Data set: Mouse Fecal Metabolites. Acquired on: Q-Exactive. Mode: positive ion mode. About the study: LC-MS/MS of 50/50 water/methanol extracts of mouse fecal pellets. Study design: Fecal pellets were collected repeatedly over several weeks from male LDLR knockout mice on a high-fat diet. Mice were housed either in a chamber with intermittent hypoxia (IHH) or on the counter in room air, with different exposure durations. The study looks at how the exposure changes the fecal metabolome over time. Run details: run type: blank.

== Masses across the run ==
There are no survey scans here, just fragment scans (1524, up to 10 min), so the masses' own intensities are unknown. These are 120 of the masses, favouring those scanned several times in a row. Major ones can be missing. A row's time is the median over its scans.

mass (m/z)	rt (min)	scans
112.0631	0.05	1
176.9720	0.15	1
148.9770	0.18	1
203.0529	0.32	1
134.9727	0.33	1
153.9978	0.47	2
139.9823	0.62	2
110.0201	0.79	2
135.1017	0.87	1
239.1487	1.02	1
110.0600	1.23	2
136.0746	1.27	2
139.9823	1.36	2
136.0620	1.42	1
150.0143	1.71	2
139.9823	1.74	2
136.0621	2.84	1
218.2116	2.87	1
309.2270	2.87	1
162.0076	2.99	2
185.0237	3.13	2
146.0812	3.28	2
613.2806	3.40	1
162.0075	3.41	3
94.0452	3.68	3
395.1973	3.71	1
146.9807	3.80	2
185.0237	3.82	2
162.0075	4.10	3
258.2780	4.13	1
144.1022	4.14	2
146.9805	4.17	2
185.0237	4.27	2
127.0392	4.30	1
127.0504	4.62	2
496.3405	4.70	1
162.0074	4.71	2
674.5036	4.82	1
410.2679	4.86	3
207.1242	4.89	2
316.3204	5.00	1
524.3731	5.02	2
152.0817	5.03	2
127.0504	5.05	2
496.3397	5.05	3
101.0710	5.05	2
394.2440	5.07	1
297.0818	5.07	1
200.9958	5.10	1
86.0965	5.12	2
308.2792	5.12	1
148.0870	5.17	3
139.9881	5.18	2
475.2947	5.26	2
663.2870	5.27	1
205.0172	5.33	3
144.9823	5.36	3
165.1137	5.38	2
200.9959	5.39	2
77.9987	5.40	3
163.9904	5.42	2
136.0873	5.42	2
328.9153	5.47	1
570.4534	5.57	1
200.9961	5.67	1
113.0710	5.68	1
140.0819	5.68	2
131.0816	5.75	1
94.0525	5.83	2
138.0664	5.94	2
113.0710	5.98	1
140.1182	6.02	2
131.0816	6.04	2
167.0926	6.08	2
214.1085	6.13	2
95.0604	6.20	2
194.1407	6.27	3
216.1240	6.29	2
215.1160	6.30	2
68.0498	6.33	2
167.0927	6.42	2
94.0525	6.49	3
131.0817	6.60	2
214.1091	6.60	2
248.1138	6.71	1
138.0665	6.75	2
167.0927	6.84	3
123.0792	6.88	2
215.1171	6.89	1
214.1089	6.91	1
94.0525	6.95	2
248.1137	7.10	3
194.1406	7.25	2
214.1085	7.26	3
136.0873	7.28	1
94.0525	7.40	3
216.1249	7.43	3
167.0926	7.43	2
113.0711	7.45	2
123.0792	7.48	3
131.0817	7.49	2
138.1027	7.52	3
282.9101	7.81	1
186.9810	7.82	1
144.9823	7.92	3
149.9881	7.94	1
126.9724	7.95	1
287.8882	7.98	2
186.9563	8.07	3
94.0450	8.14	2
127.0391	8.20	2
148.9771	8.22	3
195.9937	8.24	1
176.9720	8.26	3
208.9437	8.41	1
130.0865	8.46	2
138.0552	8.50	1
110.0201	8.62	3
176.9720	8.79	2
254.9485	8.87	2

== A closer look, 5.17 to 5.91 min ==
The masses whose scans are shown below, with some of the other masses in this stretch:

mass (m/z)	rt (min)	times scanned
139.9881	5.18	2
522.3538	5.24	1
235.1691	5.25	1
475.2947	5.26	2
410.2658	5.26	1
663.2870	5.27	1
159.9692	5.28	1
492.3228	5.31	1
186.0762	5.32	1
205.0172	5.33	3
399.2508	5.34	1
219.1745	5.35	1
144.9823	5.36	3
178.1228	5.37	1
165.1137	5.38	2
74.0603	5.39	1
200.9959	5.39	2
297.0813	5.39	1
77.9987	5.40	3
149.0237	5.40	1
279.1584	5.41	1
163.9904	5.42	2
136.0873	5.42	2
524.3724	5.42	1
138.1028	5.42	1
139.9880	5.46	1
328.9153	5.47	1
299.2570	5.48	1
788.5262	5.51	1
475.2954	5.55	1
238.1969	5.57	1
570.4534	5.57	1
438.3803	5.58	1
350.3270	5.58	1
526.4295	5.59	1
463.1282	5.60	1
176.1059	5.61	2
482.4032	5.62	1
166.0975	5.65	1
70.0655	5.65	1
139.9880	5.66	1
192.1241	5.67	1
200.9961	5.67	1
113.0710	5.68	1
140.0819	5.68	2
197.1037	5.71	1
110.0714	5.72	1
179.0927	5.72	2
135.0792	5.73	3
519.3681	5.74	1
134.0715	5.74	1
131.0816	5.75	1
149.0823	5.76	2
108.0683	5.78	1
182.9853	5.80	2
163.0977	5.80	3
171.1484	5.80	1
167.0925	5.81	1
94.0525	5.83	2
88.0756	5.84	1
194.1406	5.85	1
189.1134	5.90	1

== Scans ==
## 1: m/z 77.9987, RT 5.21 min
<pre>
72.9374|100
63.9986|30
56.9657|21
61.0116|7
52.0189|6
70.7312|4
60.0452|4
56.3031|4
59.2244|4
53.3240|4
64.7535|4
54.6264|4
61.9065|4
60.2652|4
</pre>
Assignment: Reads as inorganic or metal-containing ion.

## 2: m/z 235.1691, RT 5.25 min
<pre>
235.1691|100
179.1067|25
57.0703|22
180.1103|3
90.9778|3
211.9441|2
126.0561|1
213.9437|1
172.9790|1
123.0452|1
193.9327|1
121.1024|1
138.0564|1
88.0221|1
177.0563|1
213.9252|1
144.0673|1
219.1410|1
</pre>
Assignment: [M+H]+ of C15H22O2, probably 3,5-Ditert-butyl-4-hydroxybenzaldehyde, CC(C)(C)c1cc(C=O)cc(C(C)(C)C)c1O. A better scan would help confirm this.
Peak formulas, by exact mass: 57.0703 = C4H9+; 179.1067 = C11H15O2+ (C4H8 lost); 235.1691 = C15H23O2+ precursor
Possible structures for C15H22O2 [M+H]+ (probability): 3,5-Ditert-butyl-4-hydroxybenzaldehyde, CC(C)(C)c1cc(C=O)cc(C(C)(C)C)c1O, p=80%; 3,5-Di-tert-butylsalicylaldehyde, CC(C)(C)c1cc(C=O)c(O)c(C(C)(C)C)c1, p=7%; none of these, p=13%

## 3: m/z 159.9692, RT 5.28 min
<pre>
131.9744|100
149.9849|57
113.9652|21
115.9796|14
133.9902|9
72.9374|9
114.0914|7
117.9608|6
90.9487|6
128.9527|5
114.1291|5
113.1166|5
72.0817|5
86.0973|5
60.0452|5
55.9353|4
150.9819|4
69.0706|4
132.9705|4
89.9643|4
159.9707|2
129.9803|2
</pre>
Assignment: Reads as inorganic or metal-containing ion.

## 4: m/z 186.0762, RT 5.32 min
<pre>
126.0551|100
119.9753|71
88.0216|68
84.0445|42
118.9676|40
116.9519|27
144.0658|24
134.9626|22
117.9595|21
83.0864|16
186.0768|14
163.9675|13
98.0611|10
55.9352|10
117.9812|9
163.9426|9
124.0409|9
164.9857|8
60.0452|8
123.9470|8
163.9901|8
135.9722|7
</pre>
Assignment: The ion is C8H12NO4+. Much of the strong signal is not assigned to this ion.

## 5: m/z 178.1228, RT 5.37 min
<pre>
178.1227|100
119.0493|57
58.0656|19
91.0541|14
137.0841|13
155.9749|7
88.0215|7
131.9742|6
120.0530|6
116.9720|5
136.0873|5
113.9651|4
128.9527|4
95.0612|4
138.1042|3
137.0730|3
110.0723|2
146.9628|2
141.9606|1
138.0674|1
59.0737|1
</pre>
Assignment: C11H16NO+; most likely C11H16NO as [M]+. No structure assigned.
Peak formulas, by exact mass: 58.0656 = C3H8N+; 91.0541 = C7H7+ (C4H9NO lost); 119.0493 = C8H7O+ (C3H9N lost); 178.1227 = C11H16NO+ precursor
Possible structures for C11H16NO [M]+ (probability): trimethyl(phenacyl)azanium, C[N+](C)(C)CC(=O)c1ccccc1, p=16%; (3-formylphenyl)methyl-trimethylazanium, C[N+](C)(C)Cc1cccc(C=O)c1, p=4%; (2-formylphenyl)methyl-trimethylazanium, C[N+](C)(C)Cc1ccccc1C=O, p=3%; none of these, p=77%

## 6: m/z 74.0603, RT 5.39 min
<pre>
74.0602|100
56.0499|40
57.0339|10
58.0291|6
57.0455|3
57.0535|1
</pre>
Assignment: C3H8NO+; most likely C3H7NO as [M+H]+. No structure assigned.
Peak formulas, by exact mass: 56.0499 = C3H6N+ (H2O lost); 57.0339 = C3H5O+ (NH3 lost); 58.0291 = C2H4NO+ (CH4 lost); 74.0602 = C3H8NO+ precursor
Possible structures for C3H7NO [M+H]+ (probability): Aminoacetone, CC(=O)CN, p=42%; Acetone oxime, CC(C)=NO, p=6%; N-Methylacetamide, CNC(C)=O, p=3%; 3-Aminopropanal, NCCC=O, p=3%; none of these, p=46%

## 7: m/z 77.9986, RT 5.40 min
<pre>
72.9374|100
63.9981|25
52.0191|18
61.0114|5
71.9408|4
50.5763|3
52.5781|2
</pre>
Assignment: Reads as inorganic or metal-containing ion. A better scan would help confirm this.

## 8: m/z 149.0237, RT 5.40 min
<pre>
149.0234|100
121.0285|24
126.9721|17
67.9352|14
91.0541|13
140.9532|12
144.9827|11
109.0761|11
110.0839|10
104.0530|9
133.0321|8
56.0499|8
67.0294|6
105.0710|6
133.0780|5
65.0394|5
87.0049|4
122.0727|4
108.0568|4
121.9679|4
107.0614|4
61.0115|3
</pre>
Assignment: Ion formula probably C8H5O3+. May be an in-source fragment.

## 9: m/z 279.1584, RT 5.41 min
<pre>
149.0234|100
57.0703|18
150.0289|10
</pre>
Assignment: Tentatively Dibutyl phthalate, CCCCOC(=O)c1ccccc1C(=O)OCCCC or a related isomer (C16H22O4, [M+H]+).
Peak formulas, by exact mass: 57.0703 = C4H9+; 149.0234 = C8H5O3+

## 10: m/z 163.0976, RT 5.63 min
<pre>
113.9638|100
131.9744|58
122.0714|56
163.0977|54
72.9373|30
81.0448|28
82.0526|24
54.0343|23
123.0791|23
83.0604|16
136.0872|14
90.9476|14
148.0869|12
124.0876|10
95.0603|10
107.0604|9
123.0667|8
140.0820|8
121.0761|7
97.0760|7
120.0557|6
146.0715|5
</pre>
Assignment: Ion formula probably C8H11N4+.

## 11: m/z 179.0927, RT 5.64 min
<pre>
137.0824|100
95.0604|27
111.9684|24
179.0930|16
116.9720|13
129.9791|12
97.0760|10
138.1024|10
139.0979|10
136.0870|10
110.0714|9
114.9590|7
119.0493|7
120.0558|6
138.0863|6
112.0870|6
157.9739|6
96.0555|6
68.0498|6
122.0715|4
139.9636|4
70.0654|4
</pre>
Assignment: C8H11N4O+; most likely C8H10N4O as [M+H]+. No structure assigned.
Peak formulas, by exact mass: 68.0498 = C4H6N+; 70.0654 = C4H8N+; 95.0604 = C5H7N2+ (C3H4N2O lost); 96.0555 = C4H6N3+ (C4H5NO lost); 97.0760 = C5H9N2+ (C3H2N2O lost); 110.0714 = C5H8N3+ (C3H3NO lost); 112.0870 = C5H10N3+ (C3HNO lost); 120.0558 = C6H6N3+ (C2H5NO lost); 122.0715 = C6H8N3+ (C2H3NO lost); 136.0870 = C7H10N3+ (HNCO lost); 137.0824 = C6H9N4+ (C2H2O lost); 179.0930 = C8H11N4O+ precursor

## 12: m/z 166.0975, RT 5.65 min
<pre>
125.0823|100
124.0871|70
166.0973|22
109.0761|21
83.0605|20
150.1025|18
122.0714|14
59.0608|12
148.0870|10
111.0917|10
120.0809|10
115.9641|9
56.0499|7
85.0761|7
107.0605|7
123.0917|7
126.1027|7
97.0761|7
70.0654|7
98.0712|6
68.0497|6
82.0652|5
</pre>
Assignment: C8H12N3O+; most likely C8H11N3O as [M+H]+. No structure assigned. A better scan would help confirm this.
Peak formulas, by exact mass: 56.0499 = C3H6N+; 59.0608 = C2H7N2+; 68.0497 = C4H6N+ (C4H6N2O lost); 70.0654 = C4H8N+ (C4H4N2O lost); 82.0652 = C5H8N+ (C3H4N2O lost); 83.0605 = C4H7N2+ (C4H5NO lost); 85.0761 = C4H9N2+ (C4H3NO lost); 97.0761 = C5H9N2+ (C3H3NO lost); 98.0712 = C4H8N3+ (C4H4O lost); 107.0605 = C6H7N2+ (C2H5NO lost); 109.0761 = C6H9N2+ (C2H3NO lost); 111.0917 = C6H11N2+ (C2HNO lost); 122.0714 = C6H8N3+ (C2H4O lost); 123.0917 = C7H11N2+ (HNCO lost); 124.0871 = C6H10N3+ (C2H2O lost); 148.0870 = C8H10N3+ (H2O lost); 166.0973 = C8H12N3O+ precursor
Possible structures for C8H11N3O [M+H]+ (probability): N-(2,5-dimethylpyrimidin-4-yl)acetamide, CC(=O)Nc1nc(C)ncc1C (in silico), p=8%; CC(=O)Nc1cnc(C)nc1C (in silico), p=4%; CC(=O)Nc1nc(C)cnc1C (in silico), p=3%; none of these, p=85%

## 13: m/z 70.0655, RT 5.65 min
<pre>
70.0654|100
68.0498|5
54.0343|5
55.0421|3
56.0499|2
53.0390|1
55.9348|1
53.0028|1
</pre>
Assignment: C4H8N+; most likely C4H7N as [M+H]+. No structure assigned.
Peak formulas, by exact mass: 53.0390 = C4H5+ (NH3 lost); 54.0343 = C3H4N+ (CH4 lost); 56.0499 = C3H6N+ (CH2 lost); 70.0654 = C4H8N+ precursor
Possible structures for C4H7N [M+H]+ (probability): 1-Pyrroline, C1=NCCC1, p=15%; 2-methylcyclopropan-1-imine, CC1CC1=N, p=4%; none of these, p=81%

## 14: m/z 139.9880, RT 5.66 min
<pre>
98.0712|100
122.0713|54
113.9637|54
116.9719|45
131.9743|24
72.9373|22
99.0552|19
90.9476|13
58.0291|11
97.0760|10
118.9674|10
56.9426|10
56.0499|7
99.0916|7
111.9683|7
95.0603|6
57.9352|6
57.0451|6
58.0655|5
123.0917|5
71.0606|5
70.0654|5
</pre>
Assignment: Reads as inorganic or metal-containing ion. A better scan would help confirm this.

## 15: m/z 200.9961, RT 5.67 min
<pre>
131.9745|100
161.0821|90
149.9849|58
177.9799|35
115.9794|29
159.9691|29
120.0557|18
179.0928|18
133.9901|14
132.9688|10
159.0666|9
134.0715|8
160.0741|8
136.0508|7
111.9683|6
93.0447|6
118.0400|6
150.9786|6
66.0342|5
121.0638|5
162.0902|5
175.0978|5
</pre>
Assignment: Reads as iron adduct ion (FeC5H9N2O3+).

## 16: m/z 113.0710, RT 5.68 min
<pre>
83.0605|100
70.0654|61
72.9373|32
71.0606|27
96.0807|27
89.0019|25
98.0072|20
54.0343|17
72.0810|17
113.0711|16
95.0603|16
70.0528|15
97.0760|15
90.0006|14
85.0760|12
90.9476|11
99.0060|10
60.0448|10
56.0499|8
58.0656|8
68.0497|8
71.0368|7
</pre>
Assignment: C5H9N2O+; most likely C5H8N2O as [M+H]+. No structure assigned.
Peak formulas, by exact mass: 54.0343 = C3H4N+ (C2H5NO lost); 56.0499 = C3H6N+ (C2H3NO lost); 58.0656 = C3H8N+ (C2HNO lost); 60.0448 = C2H6NO+ (C3H3N lost); 68.0497 = C4H6N+ (CH3NO lost); 70.0654 = C4H8N+ (HNCO lost); 71.0606 = C3H7N2+ (C2H2O lost); 83.0605 = C4H7N2+ (CH2O lost); 85.0760 = C4H9N2+ (CO lost); 95.0603 = C5H7N2+ (H2O lost); 113.0711 = C5H9N2O+ precursor

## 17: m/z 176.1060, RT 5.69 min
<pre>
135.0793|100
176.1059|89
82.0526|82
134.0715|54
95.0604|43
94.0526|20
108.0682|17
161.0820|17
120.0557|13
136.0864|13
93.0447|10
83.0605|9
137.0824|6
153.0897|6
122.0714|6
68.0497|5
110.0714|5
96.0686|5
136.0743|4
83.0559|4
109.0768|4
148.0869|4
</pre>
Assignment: Ion formula probably C11H14NO+. This ion alone may not settle the call.
Peak formulas, by exact mass: 68.0497 = C4H6N+; 135.0793 = C9H11O+ (C2H3N lost); 176.1059 = C11H14NO+ precursor

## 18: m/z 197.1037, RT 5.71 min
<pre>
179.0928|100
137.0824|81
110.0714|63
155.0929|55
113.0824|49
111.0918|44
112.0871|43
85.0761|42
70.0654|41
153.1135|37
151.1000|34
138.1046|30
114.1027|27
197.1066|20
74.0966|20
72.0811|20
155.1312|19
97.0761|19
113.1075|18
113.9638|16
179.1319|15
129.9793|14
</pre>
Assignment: C8H13N4O2+; most likely C8H12N4O2 as [M+H]+. No structure assigned.
Peak formulas, by exact mass: 70.0654 = C4H8N+; 72.0811 = C4H10N+; 85.0761 = C4H9N2+; 97.0761 = C5H9N2+; 110.0714 = C5H8N3+ (C3H5NO2 lost); 111.0918 = C6H11N2+ (C2H2N2O2 lost); 112.0871 = C5H10N3+ (C3H3NO2 lost); 113.0824 = C4H9N4+ (C4H4O2 lost); 113.1075 = C6H13N2+ (C2N2O2 lost); 114.1027 = C5H12N3+ (C3HNO2 lost); 137.0824 = C6H9N4+ (C2H4O2 lost); 138.1046 = C7H12N3+ (CHNO2 lost); 153.1135 = C7H13N4+ (CO2 lost); 155.0929 = C6H11N4O+ (C2H2O lost); 179.0928 = C8H11N4O+ (H2O lost)

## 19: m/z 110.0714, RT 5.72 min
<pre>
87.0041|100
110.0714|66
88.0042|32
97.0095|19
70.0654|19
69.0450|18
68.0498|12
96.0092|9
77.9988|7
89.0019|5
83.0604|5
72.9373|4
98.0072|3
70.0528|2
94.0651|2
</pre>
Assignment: The ion is C5H8N3+. A better scan would help confirm this. Much of the strong signal is not assigned to this ion.

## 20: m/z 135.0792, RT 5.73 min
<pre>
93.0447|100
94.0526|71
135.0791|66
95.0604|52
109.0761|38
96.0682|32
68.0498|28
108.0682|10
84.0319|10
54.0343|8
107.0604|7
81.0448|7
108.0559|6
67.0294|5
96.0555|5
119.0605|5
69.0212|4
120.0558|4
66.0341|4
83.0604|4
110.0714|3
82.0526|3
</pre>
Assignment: Ion formula probably C9H11O+. A better scan would help confirm this. Much of the strong signal is not assigned to this ion.

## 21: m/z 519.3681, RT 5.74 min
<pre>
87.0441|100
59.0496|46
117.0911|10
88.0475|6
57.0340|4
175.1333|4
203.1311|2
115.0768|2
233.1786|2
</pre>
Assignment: Low-mass fragments fit 87.0441 C4H7O2+, 59.0496 C3H7O+. No formula scored well. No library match.

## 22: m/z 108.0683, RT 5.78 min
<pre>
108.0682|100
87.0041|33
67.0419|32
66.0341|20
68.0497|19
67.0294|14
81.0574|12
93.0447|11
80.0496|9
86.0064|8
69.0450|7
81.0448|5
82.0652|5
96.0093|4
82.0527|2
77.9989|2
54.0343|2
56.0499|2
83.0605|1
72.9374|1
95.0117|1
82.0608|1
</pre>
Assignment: Precursor loses HCN to 81.0574. Low-mass fragments fit 69.0450 C3H5N2+, 67.0294 C3H3N2+, 54.0343 C3H4N+. No formula scored well. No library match.

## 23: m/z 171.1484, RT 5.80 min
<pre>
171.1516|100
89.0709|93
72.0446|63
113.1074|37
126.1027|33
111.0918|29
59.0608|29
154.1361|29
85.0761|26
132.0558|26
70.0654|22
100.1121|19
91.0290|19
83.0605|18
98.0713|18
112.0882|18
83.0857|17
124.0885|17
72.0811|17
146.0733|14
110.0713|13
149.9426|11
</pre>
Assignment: C9H19N2O+; most likely C9H18N2O as [M+H]+. No structure assigned. A better scan would help confirm this.
Peak formulas, by exact mass: 59.0608 = C2H7N2+; 70.0654 = C4H8N+; 72.0446 = C3H6NO+ (C6H13N lost); 72.0811 = C4H10N+ (C5H9NO lost); 83.0605 = C4H7N2+ (C5H12O lost); 83.0857 = C6H11+ (C3H8N2O lost); 85.0761 = C4H9N2+ (C5H10O lost); 89.0709 = C3H9N2O+ (C6H10 lost); 100.1121 = C6H14N+ (C3H5NO lost); 111.0918 = C6H11N2+ (C3H8O lost); 113.1074 = C6H13N2+ (C3H6O lost)

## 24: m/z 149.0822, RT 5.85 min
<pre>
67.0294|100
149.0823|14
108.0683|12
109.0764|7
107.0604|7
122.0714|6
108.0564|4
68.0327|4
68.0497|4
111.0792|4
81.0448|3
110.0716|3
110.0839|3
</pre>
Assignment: C7H9N4+; most likely C7H8N4 as [M+H]+. No structure assigned.
Peak formulas, by exact mass: 67.0294 = C3H3N2+ (C4H6N2 lost); 107.0604 = C6H7N2+ (CH2N2 lost); 108.0564 = C5H6N3+ (C2H3N lost); 109.0764 = C6H9N2+ (CN2 lost); 122.0714 = C6H8N3+ (HCN lost); 149.0823 = C7H9N4+ precursor
Possible structures for C7H8N4 [M+H]+ (probability): (2,6-dimethylpyrimidin-4-yl)cyanamide, Cc1cc(NC#N)nc(C)n1, p=23%; (4,6-Dimethylpyrimidin-2-yl)cyanamide, Cc1cc(C)nc(NC#N)n1, p=14%; 5,7-dimethyl-[1,2,4]triazolo[1,5-a]pyrimidine, Cc1cc(C)n2ncnc2n1, p=10%; none of these, p=53%

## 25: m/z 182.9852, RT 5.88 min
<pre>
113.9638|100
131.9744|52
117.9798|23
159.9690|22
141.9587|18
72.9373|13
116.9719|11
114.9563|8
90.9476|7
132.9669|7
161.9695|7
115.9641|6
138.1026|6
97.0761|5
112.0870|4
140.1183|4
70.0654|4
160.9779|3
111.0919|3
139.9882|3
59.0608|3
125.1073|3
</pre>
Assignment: Reads as inorganic or metal-containing ion.

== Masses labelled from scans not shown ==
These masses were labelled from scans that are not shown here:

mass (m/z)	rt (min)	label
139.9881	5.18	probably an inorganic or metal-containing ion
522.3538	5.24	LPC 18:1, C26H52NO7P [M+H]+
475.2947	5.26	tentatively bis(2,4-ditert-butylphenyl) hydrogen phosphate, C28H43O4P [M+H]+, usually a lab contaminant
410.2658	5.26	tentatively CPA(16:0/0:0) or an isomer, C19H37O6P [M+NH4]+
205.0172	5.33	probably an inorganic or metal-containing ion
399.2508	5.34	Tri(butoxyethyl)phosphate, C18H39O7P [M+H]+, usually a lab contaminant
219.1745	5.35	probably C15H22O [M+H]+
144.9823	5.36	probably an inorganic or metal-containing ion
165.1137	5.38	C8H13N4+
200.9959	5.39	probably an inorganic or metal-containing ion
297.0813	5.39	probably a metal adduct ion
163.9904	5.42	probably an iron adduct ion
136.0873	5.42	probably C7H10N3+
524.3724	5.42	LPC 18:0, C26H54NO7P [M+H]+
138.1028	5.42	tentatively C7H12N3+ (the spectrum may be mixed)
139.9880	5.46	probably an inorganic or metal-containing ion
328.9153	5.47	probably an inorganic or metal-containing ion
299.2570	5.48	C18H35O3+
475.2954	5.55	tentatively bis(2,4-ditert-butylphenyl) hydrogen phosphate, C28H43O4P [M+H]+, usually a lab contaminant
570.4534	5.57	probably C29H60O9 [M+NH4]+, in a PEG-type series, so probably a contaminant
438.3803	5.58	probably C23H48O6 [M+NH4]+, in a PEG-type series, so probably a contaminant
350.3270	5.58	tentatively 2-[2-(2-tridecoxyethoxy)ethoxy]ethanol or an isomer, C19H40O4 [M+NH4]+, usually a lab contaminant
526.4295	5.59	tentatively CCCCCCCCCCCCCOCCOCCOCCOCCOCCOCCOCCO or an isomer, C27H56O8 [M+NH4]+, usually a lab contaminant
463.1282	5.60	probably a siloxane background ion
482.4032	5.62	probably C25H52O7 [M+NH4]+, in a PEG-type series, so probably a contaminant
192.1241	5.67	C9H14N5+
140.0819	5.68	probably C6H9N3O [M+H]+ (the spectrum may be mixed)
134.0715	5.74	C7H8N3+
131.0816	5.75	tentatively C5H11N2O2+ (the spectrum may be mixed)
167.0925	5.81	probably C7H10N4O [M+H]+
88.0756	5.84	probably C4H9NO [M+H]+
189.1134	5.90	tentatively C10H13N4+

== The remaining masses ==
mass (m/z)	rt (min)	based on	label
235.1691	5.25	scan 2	likely 3,5-Ditert-butyl-4-hydroxybenzaldehyde, C15H22O2 [M+H]+, usually a lab contaminant
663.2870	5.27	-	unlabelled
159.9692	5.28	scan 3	probably an inorganic or metal-containing ion
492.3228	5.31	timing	probably [M+NH4]+ of the molecule that gives 475.2947 (C28H43O4P), usually a lab contaminant
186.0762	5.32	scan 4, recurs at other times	probably C8H12NO4+ (the spectrum may be mixed) (perhaps background, or a peak's tail)
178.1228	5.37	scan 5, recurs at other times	probably C11H16NO [M]+ (perhaps background, or a peak's tail)
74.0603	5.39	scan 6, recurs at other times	probably C3H7NO [M+H]+ (perhaps background, or a peak's tail)
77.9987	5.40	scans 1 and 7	probably an inorganic or metal-containing ion
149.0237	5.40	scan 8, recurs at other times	tentatively C8H5O3+ (perhaps background, or a peak's tail)
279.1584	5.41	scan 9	tentatively Dibutyl phthalate or an isomer, C16H22O4 [M+H]+, usually a lab contaminant
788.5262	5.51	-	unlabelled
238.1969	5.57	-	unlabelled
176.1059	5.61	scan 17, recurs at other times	tentatively C11H14NO+ (perhaps background, or a peak's tail)
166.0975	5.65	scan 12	probably C8H11N3O [M+H]+
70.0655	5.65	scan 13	probably C4H7N [M+H]+
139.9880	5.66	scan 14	probably an inorganic or metal-containing ion
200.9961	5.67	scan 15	probably an iron adduct ion
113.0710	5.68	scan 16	probably C5H8N2O [M+H]+
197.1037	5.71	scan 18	probably C8H12N4O2 [M+H]+
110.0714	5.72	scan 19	probably C5H8N3+ (the spectrum may be mixed)
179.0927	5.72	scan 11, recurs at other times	probably C8H10N4O [M+H]+ (perhaps background, or a peak's tail)
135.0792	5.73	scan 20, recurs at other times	tentatively C9H11O+ (the spectrum may be mixed) (perhaps background, or a peak's tail)
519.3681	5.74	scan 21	unlabelled
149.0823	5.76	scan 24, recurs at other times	probably C7H8N4 [M+H]+ (perhaps background, or a peak's tail)
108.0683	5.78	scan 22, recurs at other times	unlabelled (perhaps background, or a peak's tail)
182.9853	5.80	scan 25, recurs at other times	probably an inorganic or metal-containing ion (perhaps background, or a peak's tail)
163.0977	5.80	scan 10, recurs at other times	tentatively C8H11N4+ (perhaps background, or a peak's tail)
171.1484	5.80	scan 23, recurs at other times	probably C9H18N2O [M+H]+ (perhaps background, or a peak's tail)
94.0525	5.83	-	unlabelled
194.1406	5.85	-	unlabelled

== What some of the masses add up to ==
- At 5.26 min, 2 masses probably come from one molecule, tentatively bis(2,4-ditert-butylphenyl) hydrogen phosphate (C28H43O4P), usually a lab contaminant: 475.2947 [M+H]+ and 492.3228 [M+NH4]+.